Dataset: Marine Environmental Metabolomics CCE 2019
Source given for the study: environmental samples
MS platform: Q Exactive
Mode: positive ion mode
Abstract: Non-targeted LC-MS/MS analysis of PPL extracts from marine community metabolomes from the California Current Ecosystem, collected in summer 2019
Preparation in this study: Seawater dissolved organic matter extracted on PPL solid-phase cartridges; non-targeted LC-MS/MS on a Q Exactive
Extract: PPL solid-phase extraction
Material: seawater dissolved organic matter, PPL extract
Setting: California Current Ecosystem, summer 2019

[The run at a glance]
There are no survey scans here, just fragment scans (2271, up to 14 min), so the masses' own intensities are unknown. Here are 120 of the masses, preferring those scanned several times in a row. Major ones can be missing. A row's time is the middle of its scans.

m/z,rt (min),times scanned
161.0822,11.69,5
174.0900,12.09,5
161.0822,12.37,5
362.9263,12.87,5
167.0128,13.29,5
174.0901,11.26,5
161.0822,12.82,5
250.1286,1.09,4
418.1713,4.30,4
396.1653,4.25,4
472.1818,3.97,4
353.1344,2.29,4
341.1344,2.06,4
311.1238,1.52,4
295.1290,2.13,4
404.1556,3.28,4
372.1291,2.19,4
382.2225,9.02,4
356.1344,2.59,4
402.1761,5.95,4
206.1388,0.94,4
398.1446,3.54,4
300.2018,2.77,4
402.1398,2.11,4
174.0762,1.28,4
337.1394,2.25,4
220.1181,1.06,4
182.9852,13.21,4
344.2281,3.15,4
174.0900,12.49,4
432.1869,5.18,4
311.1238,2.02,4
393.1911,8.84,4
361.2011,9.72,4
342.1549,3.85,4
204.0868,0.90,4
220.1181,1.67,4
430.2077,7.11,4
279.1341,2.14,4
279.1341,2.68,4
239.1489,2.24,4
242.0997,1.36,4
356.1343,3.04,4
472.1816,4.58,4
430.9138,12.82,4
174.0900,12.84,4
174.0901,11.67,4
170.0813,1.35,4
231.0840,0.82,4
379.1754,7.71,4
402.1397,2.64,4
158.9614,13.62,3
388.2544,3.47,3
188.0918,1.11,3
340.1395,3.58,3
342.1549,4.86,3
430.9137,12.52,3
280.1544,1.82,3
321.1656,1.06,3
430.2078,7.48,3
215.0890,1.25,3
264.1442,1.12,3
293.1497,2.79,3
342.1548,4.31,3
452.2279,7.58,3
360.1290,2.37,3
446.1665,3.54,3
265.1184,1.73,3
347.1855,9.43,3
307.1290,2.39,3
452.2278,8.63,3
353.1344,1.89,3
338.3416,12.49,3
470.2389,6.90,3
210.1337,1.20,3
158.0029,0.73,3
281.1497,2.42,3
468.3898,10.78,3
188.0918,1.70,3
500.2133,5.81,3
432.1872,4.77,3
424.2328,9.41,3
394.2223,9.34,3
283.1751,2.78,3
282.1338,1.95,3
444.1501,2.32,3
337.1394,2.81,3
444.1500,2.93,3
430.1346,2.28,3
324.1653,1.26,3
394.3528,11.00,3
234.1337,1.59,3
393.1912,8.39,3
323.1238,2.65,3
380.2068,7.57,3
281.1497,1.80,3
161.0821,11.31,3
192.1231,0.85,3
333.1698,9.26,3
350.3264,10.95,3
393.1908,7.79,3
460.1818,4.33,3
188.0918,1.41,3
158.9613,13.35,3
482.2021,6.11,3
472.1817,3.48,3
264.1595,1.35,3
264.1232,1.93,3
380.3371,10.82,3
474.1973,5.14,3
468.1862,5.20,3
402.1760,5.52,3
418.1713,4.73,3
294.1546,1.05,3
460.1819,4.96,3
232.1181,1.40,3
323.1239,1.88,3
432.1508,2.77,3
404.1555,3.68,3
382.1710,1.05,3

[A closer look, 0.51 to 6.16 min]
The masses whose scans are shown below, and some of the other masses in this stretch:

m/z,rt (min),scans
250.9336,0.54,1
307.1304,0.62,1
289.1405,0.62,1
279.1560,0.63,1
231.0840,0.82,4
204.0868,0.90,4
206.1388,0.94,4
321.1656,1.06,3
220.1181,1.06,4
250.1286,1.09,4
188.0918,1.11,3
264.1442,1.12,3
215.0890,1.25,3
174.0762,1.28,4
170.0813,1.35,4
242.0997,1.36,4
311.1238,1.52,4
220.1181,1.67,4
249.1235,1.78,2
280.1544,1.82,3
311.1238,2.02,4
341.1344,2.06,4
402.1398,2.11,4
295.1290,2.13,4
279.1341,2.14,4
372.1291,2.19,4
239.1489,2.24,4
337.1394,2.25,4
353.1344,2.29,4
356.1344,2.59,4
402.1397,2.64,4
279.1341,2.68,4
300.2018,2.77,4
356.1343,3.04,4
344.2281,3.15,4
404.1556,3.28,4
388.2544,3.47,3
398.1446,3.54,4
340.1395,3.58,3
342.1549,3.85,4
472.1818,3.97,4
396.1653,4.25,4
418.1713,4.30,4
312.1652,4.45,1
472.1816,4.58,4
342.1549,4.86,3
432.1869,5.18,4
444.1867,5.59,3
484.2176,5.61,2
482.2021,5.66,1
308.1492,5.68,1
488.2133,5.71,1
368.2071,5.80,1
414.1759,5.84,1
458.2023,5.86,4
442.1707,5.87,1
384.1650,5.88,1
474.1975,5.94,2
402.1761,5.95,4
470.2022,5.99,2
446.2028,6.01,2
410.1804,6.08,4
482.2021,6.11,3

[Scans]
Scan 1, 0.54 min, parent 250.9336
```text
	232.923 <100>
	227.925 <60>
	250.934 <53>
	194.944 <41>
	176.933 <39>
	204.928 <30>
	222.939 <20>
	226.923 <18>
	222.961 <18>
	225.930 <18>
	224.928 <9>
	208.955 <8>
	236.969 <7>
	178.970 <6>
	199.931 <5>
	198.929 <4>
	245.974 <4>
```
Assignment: Likely inorganic or metal-containing ion.

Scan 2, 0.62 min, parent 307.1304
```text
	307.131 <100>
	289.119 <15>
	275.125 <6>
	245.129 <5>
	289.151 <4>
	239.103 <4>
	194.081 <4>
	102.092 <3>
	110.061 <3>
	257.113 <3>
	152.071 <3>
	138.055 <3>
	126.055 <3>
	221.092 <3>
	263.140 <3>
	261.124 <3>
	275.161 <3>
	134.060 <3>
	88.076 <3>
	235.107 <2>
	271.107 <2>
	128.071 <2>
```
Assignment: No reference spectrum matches. No confident formula. By mass alone: 138.055 C7H8NO2+, 128.071 C6H10NO2+, 126.055 C6H8NO2+, 110.061 C6H8NO+, 102.092 C5H12NO+, 88.076 C4H10NO+.

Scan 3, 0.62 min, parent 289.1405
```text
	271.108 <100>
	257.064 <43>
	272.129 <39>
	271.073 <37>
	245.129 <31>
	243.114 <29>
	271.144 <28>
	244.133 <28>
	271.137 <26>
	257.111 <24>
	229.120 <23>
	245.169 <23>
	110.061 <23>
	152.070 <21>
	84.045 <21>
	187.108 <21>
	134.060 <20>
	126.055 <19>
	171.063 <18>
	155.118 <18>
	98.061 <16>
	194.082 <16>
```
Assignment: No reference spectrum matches. No confident formula. Mass differences fit C2H4O2 to 229.120. By mass alone: 126.055 C6H8NO2+, 110.061 C6H8NO+, 98.061 C5H8NO+, 84.045 C4H6NO+. Possible markers: 84.045 (glutamate or glutamine fragment).

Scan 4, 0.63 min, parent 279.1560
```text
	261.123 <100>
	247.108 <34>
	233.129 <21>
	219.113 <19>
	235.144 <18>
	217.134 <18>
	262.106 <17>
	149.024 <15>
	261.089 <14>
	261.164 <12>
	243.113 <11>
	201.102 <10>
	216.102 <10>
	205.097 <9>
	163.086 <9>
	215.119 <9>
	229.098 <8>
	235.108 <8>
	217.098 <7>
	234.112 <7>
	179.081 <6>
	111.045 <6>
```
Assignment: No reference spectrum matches. No confident formula. By mass alone: 111.045 C6H7O2+.

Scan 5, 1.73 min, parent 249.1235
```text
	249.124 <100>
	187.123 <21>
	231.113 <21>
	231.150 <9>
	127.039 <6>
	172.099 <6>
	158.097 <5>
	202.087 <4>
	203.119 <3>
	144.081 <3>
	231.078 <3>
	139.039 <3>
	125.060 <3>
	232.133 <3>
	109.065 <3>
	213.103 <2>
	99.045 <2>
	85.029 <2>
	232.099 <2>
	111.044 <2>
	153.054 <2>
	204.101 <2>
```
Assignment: Ion formula C13H17N2O3+; adduct and structure open.
Fragment ions:
- 249.124 C13H17N2O3+ (precursor)
- 231.113 C13H15N2O2+ (H2O lost)
- 213.103 C13H13N2O+ (2 H2O lost)
- 203.119 C12H15N2O+ (CH2O2 lost)
- 202.087 C12H12NO2+ (CH5NO lost)
- 187.123 C12H15N2+ (CH2O3 lost)
- 172.099 C11H12N2+•
- 158.097 C11H12N+ (C2H5NO3 lost)
- 153.054 C8H9O3+ (C5H8N2 lost)
- 144.081 C10H10N+ (C3H7NO3 lost)
- 139.039 C7H7O3+ (C6H10N2 lost)
- 127.039 C6H7O3+ (C7H10N2 lost)
- 125.060 C7H9O2+ (C6H8N2O lost)
- 111.044 C6H7O2+ (C7H10N2O lost)
- 109.065 C7H9O+ (C6H8N2O2 lost)
- 99.045 C5H7O2+ (C8H10N2O lost)
- 85.029 C4H5O2+ (C9H12N2O lost)

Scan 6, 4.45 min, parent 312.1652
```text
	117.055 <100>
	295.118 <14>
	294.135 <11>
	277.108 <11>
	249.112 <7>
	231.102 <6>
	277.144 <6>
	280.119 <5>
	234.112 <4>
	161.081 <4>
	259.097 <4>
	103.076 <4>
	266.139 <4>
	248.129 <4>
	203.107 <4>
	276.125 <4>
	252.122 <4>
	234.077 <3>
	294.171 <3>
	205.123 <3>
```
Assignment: Tentatively COC(=O)COCCOCCOCCOCC(=O)OC or a related isomer (C12H22O8, [M+NH4]+).
Fragment ions:
- 161.081 C7H13O4+ (C5H13NO4 lost)
- 117.055 C5H9O3+ (C7H17NO5 lost)
- 103.076 C5H11O2+
Ranked candidates for C12H22O8 [M+NH4]+:
- COC(=O)COCCOCCOCCOCC(=O)OC (0.17)
- O=C(O)CCOCCOCCOCCOCCC(=O)O (0.06)
- none of these (0.77)

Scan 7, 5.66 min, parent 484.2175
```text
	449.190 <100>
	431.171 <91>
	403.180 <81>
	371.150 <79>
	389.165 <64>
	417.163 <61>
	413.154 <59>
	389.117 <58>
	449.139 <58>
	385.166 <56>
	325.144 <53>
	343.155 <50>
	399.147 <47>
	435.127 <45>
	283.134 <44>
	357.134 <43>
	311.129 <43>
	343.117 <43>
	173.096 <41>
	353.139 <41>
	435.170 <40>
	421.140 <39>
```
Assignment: Ion formula C23H34NO10+; adduct and structure open.

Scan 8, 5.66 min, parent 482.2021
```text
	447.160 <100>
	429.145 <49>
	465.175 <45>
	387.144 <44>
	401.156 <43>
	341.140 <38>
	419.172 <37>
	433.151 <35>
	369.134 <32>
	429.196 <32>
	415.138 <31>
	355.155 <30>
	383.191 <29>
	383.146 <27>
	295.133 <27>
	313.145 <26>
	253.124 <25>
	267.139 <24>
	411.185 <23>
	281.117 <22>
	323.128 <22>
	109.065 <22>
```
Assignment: Likely formula C23H28O10 ([M+NH4]+, ion C23H32NO10+).
Fragment ions:
- 433.151 C22H25O9+
- 419.172 C22H27O8+ (CH5NO2 lost)
- 387.144 C21H23O7+
- 369.134 C21H21O6+
- 355.155 C21H23O5+
- 341.140 C20H21O5+
- 323.128 C20H19O4+
- 313.145 C19H21O4+ (C4H11NO6 lost)
- 267.139 C18H19O2+
- 253.124 C17H17O2+
- 109.065 C7H9O+

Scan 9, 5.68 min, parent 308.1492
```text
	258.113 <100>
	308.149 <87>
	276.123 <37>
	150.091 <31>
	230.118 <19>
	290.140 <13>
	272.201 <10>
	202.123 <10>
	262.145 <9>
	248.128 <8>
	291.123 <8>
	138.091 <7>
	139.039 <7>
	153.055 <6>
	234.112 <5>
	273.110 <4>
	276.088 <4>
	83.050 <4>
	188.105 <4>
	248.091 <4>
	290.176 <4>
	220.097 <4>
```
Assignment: Likely formula C16H21NO5 ([M+H]+, ion C16H22NO5+).
Fragment ions:
- 308.149 C16H22NO5+ (precursor)
- 291.123 C16H19O5+ (NH3 lost)
- 290.140 C16H20NO4+ (H2O lost)
- 262.145 C15H20NO3+ (CH2O2 lost)
- 258.113 C15H16NO3+
- 230.118 C14H16NO2+ (C2H6O3 lost)
- 202.123 C13H16NO+ (C3H6O4 lost)
- 153.055 C8H9O3+ (C8H13NO2 lost)
- 150.091 C9H12NO+ (C7H10O4 lost)
- 139.039 C7H7O3+ (C9H15NO2 lost)
- 138.091 C8H12NO+ (C8H10O4 lost)

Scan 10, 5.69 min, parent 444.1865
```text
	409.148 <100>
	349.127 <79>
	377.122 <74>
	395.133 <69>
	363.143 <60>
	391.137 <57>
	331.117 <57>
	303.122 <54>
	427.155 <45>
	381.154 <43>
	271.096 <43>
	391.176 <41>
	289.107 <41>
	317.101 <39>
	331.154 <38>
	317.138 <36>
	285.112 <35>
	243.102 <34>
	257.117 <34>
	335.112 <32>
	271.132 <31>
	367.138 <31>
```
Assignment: Ion formula C20H30NO10+; adduct and structure open. A better scan would help confirm this.

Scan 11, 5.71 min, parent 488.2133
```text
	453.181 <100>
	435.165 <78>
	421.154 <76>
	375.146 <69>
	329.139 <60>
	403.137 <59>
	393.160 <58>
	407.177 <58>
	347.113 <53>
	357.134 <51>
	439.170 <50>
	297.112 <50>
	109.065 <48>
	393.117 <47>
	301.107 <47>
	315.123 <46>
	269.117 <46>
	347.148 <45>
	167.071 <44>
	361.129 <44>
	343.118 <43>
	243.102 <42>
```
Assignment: Tentative composition C22H34NO11+. This ion alone may not settle the call.

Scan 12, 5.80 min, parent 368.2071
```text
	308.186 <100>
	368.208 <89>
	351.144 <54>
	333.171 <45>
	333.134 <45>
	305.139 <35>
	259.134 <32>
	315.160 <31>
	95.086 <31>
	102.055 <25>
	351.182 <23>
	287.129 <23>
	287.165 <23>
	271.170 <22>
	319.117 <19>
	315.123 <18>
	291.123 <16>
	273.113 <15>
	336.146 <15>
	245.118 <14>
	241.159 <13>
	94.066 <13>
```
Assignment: Ion formula C19H30NO6+; adduct and structure open.
Fragment ions:
- 368.208 C19H30NO6+ (precursor)
- 351.182 C19H27O6+ (NH3 lost)
- 333.171 C19H25O5+ (H2O + NH3 lost)
- 315.160 C19H23O4+ (2 H2O + NH3 lost)
- 305.139 C17H21O5+
- 291.123 C16H19O5+
- 287.165 C18H23O3+
- 287.129 C17H19O4+
- 273.113 C16H17O4+
- 271.170 C18H23O2+
- 259.134 C16H19O3+
- 95.086 C7H11+

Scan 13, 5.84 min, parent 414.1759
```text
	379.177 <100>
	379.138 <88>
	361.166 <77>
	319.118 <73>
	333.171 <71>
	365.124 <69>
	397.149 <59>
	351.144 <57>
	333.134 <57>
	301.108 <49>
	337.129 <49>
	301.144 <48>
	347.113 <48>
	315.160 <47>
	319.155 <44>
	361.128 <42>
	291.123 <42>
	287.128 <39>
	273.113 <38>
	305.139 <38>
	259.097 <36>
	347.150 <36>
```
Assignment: Likely formula C19H24O9 ([M+NH4]+, ion C19H28NO9+).
Fragment ions:
- 397.149 C19H25O9+ (NH3 lost)
- 365.124 C18H21O8+
- 351.144 C18H23O7+ (CH5NO2 lost)
- 347.113 C18H19O7+
- 337.129 C17H21O7+ (C2H7NO2 lost)
- 333.134 C18H21O6+
- 319.155 C18H23O5+ (CH5NO4 lost)
- 319.118 C17H19O6+
- 305.139 C17H21O5+ (C2H7NO4 lost)
- 301.144 C18H21O4+
- 301.108 C17H17O5+
- 291.123 C16H19O5+ (C3H9NO4 lost)
- 287.128 C17H19O4+
- 273.113 C16H17O4+

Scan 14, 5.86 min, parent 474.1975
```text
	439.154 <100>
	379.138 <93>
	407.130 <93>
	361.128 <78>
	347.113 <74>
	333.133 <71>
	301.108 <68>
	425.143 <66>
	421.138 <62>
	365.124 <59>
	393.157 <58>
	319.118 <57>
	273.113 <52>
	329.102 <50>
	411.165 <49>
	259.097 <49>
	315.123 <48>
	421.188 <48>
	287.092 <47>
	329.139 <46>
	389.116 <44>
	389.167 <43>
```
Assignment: Likely formula C21H28O11 ([M+NH4]+, ion C21H32NO11+).
Fragment ions:
- 411.165 C20H27O9+ (CH5NO2 lost)
- 393.157 C20H25O8+
- 365.124 C18H21O8+
- 361.128 C19H21O7+
- 347.113 C18H19O7+
- 333.133 C18H21O6+
- 329.139 C19H21O5+
- 329.102 C18H17O6+
- 315.123 C18H19O5+
- 259.097 C15H15O4+

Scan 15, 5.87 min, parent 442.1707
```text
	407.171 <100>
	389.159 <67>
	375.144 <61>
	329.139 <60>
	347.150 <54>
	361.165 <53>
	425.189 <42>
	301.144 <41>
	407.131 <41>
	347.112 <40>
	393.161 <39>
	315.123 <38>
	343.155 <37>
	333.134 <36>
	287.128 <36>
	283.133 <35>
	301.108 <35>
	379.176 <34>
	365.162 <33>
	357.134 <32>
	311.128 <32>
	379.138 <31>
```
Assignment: Likely formula C20H24O10 ([M+NH4]+, ion C20H28NO10+).

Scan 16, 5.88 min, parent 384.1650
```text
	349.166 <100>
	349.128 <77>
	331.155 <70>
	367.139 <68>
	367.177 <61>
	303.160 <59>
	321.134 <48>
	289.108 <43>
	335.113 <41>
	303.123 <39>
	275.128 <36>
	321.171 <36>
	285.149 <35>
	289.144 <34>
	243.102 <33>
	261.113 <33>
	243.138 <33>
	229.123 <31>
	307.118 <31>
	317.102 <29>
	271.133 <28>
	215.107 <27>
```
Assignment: Likely formula C18H22O8 ([M+NH4]+, ion C18H26NO8+).
Fragment ions:
- 335.113 C17H19O7+
- 321.134 C17H21O6+ (CH5NO2 lost)
- 317.102 C17H17O6+
- 307.118 C16H19O6+ (C2H7NO2 lost)
- 303.123 C17H19O5+
- 289.144 C17H21O4+ (CH5NO4 lost)
- 289.108 C16H17O5+
- 275.128 C16H19O4+ (C2H7NO4 lost)
- 271.133 C17H19O3+
- 261.113 C15H17O4+ (C3H9NO4 lost)
- 243.138 C16H19O2+ (C2H7NO6 lost)
- 243.102 C15H15O3+
- 229.123 C15H17O2+ (C3H9NO6 lost)
- 215.107 C14H15O2+ (C4H11NO6 lost)

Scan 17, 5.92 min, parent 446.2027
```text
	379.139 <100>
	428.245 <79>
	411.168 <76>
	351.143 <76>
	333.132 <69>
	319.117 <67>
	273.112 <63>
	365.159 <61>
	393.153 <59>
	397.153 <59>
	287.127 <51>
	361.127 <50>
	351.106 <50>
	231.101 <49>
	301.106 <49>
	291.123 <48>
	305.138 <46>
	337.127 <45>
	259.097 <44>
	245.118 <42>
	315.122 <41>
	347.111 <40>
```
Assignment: Tentative composition C20H32NO10+. This ion alone may not settle the call.

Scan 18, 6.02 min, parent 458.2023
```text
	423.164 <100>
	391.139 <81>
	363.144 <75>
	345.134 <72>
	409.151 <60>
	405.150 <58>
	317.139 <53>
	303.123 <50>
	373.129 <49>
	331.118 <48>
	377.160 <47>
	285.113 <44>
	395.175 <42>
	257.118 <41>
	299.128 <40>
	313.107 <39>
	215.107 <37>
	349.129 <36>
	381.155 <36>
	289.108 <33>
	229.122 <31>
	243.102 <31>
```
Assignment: Likely formula C21H28O10 ([M+NH4]+, ion C21H32NO10+).
Fragment ions:
- 409.151 C20H25O9+
- 381.155 C19H25O8+ (C2H7NO2 lost)
- 377.160 C20H25O7+
- 373.129 C20H21O7+
- 363.144 C19H23O7+
- 349.129 C18H21O7+
- 345.134 C19H21O6+
- 331.118 C18H19O6+
- 317.139 C18H21O5+
- 313.107 C18H17O5+
- 299.128 C18H19O4+
- 243.102 C15H15O3+
- 229.122 C15H17O2+
- 215.107 C14H15O2+

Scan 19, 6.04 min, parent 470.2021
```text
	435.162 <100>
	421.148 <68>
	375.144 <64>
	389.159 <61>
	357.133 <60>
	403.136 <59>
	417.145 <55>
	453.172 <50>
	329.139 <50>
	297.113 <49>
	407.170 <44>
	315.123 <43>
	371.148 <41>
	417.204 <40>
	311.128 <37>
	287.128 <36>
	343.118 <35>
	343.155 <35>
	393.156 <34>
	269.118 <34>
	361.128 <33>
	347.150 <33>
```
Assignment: Likely formula C22H28O10 ([M+NH4]+, ion C22H32NO10+).

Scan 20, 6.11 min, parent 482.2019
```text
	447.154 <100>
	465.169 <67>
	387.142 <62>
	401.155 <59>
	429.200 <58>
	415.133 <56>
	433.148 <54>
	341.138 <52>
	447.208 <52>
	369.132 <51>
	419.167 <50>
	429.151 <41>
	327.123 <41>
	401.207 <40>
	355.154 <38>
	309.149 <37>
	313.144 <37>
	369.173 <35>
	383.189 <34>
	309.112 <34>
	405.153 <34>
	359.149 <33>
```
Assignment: Tentative composition C23H32NO10+. This ion alone may not settle the call.

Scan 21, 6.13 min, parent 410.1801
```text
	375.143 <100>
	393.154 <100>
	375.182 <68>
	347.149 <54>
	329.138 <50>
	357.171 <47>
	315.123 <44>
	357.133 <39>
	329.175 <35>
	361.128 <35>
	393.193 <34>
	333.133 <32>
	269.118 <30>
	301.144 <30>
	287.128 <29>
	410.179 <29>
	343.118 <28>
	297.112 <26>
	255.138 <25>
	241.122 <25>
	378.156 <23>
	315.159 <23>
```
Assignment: Ion formula C20H28NO8+; adduct and structure open.
Fragment ions:
- 410.179 C20H28NO8+ (precursor)
- 378.156 C19H24NO7+ (CH4O lost)
- 361.128 C19H21O7+
- 347.149 C19H23O6+ (CH5NO2 lost)
- 343.118 C19H19O6+
- 333.133 C18H21O6+ (C2H7NO2 lost)
- 315.159 C19H23O4+ (CH5NO4 lost)
- 315.123 C18H19O5+
- 301.144 C18H21O4+ (C2H7NO4 lost)
- 297.112 C18H17O4+
- 287.128 C17H19O4+ (C3H9NO4 lost)
- 269.118 C17H17O3+
- 255.138 C17H19O2+ (C3H9NO6 lost)
- 241.122 C16H17O2+ (C4H11NO6 lost)

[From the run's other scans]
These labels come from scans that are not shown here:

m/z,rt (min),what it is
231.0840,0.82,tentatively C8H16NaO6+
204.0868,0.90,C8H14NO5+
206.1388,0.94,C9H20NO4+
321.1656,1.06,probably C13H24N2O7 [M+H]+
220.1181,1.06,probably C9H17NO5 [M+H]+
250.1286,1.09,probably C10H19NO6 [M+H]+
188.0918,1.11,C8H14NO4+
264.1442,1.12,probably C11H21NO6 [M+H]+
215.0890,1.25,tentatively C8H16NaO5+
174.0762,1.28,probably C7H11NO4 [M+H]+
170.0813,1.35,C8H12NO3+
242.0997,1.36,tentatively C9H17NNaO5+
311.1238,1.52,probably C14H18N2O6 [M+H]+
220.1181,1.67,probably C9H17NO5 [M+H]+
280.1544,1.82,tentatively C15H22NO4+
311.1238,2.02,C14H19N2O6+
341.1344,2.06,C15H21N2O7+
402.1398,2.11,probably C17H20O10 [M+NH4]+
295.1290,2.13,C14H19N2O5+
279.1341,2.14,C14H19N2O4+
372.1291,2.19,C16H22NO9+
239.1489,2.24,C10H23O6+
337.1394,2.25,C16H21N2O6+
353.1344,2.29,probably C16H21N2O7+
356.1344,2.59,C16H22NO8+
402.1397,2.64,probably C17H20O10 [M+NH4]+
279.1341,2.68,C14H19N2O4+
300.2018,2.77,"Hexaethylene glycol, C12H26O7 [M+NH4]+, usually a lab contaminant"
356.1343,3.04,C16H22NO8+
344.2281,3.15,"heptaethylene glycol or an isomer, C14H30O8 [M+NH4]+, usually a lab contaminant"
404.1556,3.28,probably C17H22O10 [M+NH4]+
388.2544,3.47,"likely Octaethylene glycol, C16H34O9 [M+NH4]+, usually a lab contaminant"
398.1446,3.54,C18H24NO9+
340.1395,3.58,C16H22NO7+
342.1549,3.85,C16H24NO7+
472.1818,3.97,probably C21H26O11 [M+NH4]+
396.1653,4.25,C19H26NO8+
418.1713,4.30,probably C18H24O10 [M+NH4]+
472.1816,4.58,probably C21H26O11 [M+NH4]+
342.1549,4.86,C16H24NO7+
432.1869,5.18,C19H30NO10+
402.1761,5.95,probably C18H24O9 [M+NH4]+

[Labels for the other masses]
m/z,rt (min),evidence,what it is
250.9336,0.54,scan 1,probably an inorganic or metal-containing ion
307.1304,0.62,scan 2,unknown
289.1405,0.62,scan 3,unknown
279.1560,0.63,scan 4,unknown
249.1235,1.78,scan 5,C13H17N2O3+
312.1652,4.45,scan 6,"tentatively COC(=O)COCCOCCOCCOCC(=O)OC or an isomer, C12H22O8 [M+NH4]+, usually a lab contaminant"
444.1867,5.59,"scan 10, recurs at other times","probably C20H30NO10+ (perhaps background, or a peak's tail)"
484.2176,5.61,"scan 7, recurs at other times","probably C23H34NO10+ (perhaps background, or a peak's tail)"
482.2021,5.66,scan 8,probably C23H28O10 [M+NH4]+
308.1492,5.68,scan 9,probably C16H21NO5 [M+H]+
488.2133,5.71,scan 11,tentatively C22H34NO11+
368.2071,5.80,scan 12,C19H30NO6+
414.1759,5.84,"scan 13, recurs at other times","probably C19H24O9 [M+NH4]+ (perhaps background, or a peak's tail)"
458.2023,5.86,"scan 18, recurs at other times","probably C21H28O10 [M+NH4]+ (perhaps background, or a peak's tail)"
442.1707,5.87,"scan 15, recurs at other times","probably C20H24O10 [M+NH4]+ (perhaps background, or a peak's tail)"
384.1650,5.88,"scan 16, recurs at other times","probably C18H22O8 [M+NH4]+ (perhaps background, or a peak's tail)"
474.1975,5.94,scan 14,probably C21H28O11 [M+NH4]+
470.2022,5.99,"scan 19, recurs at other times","probably C22H28O10 [M+NH4]+ (perhaps background, or a peak's tail)"
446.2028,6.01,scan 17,tentatively C20H32NO10+
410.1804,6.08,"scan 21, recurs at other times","C20H28NO8+ (perhaps background, or a peak's tail)"
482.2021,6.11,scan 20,tentatively C23H32NO10+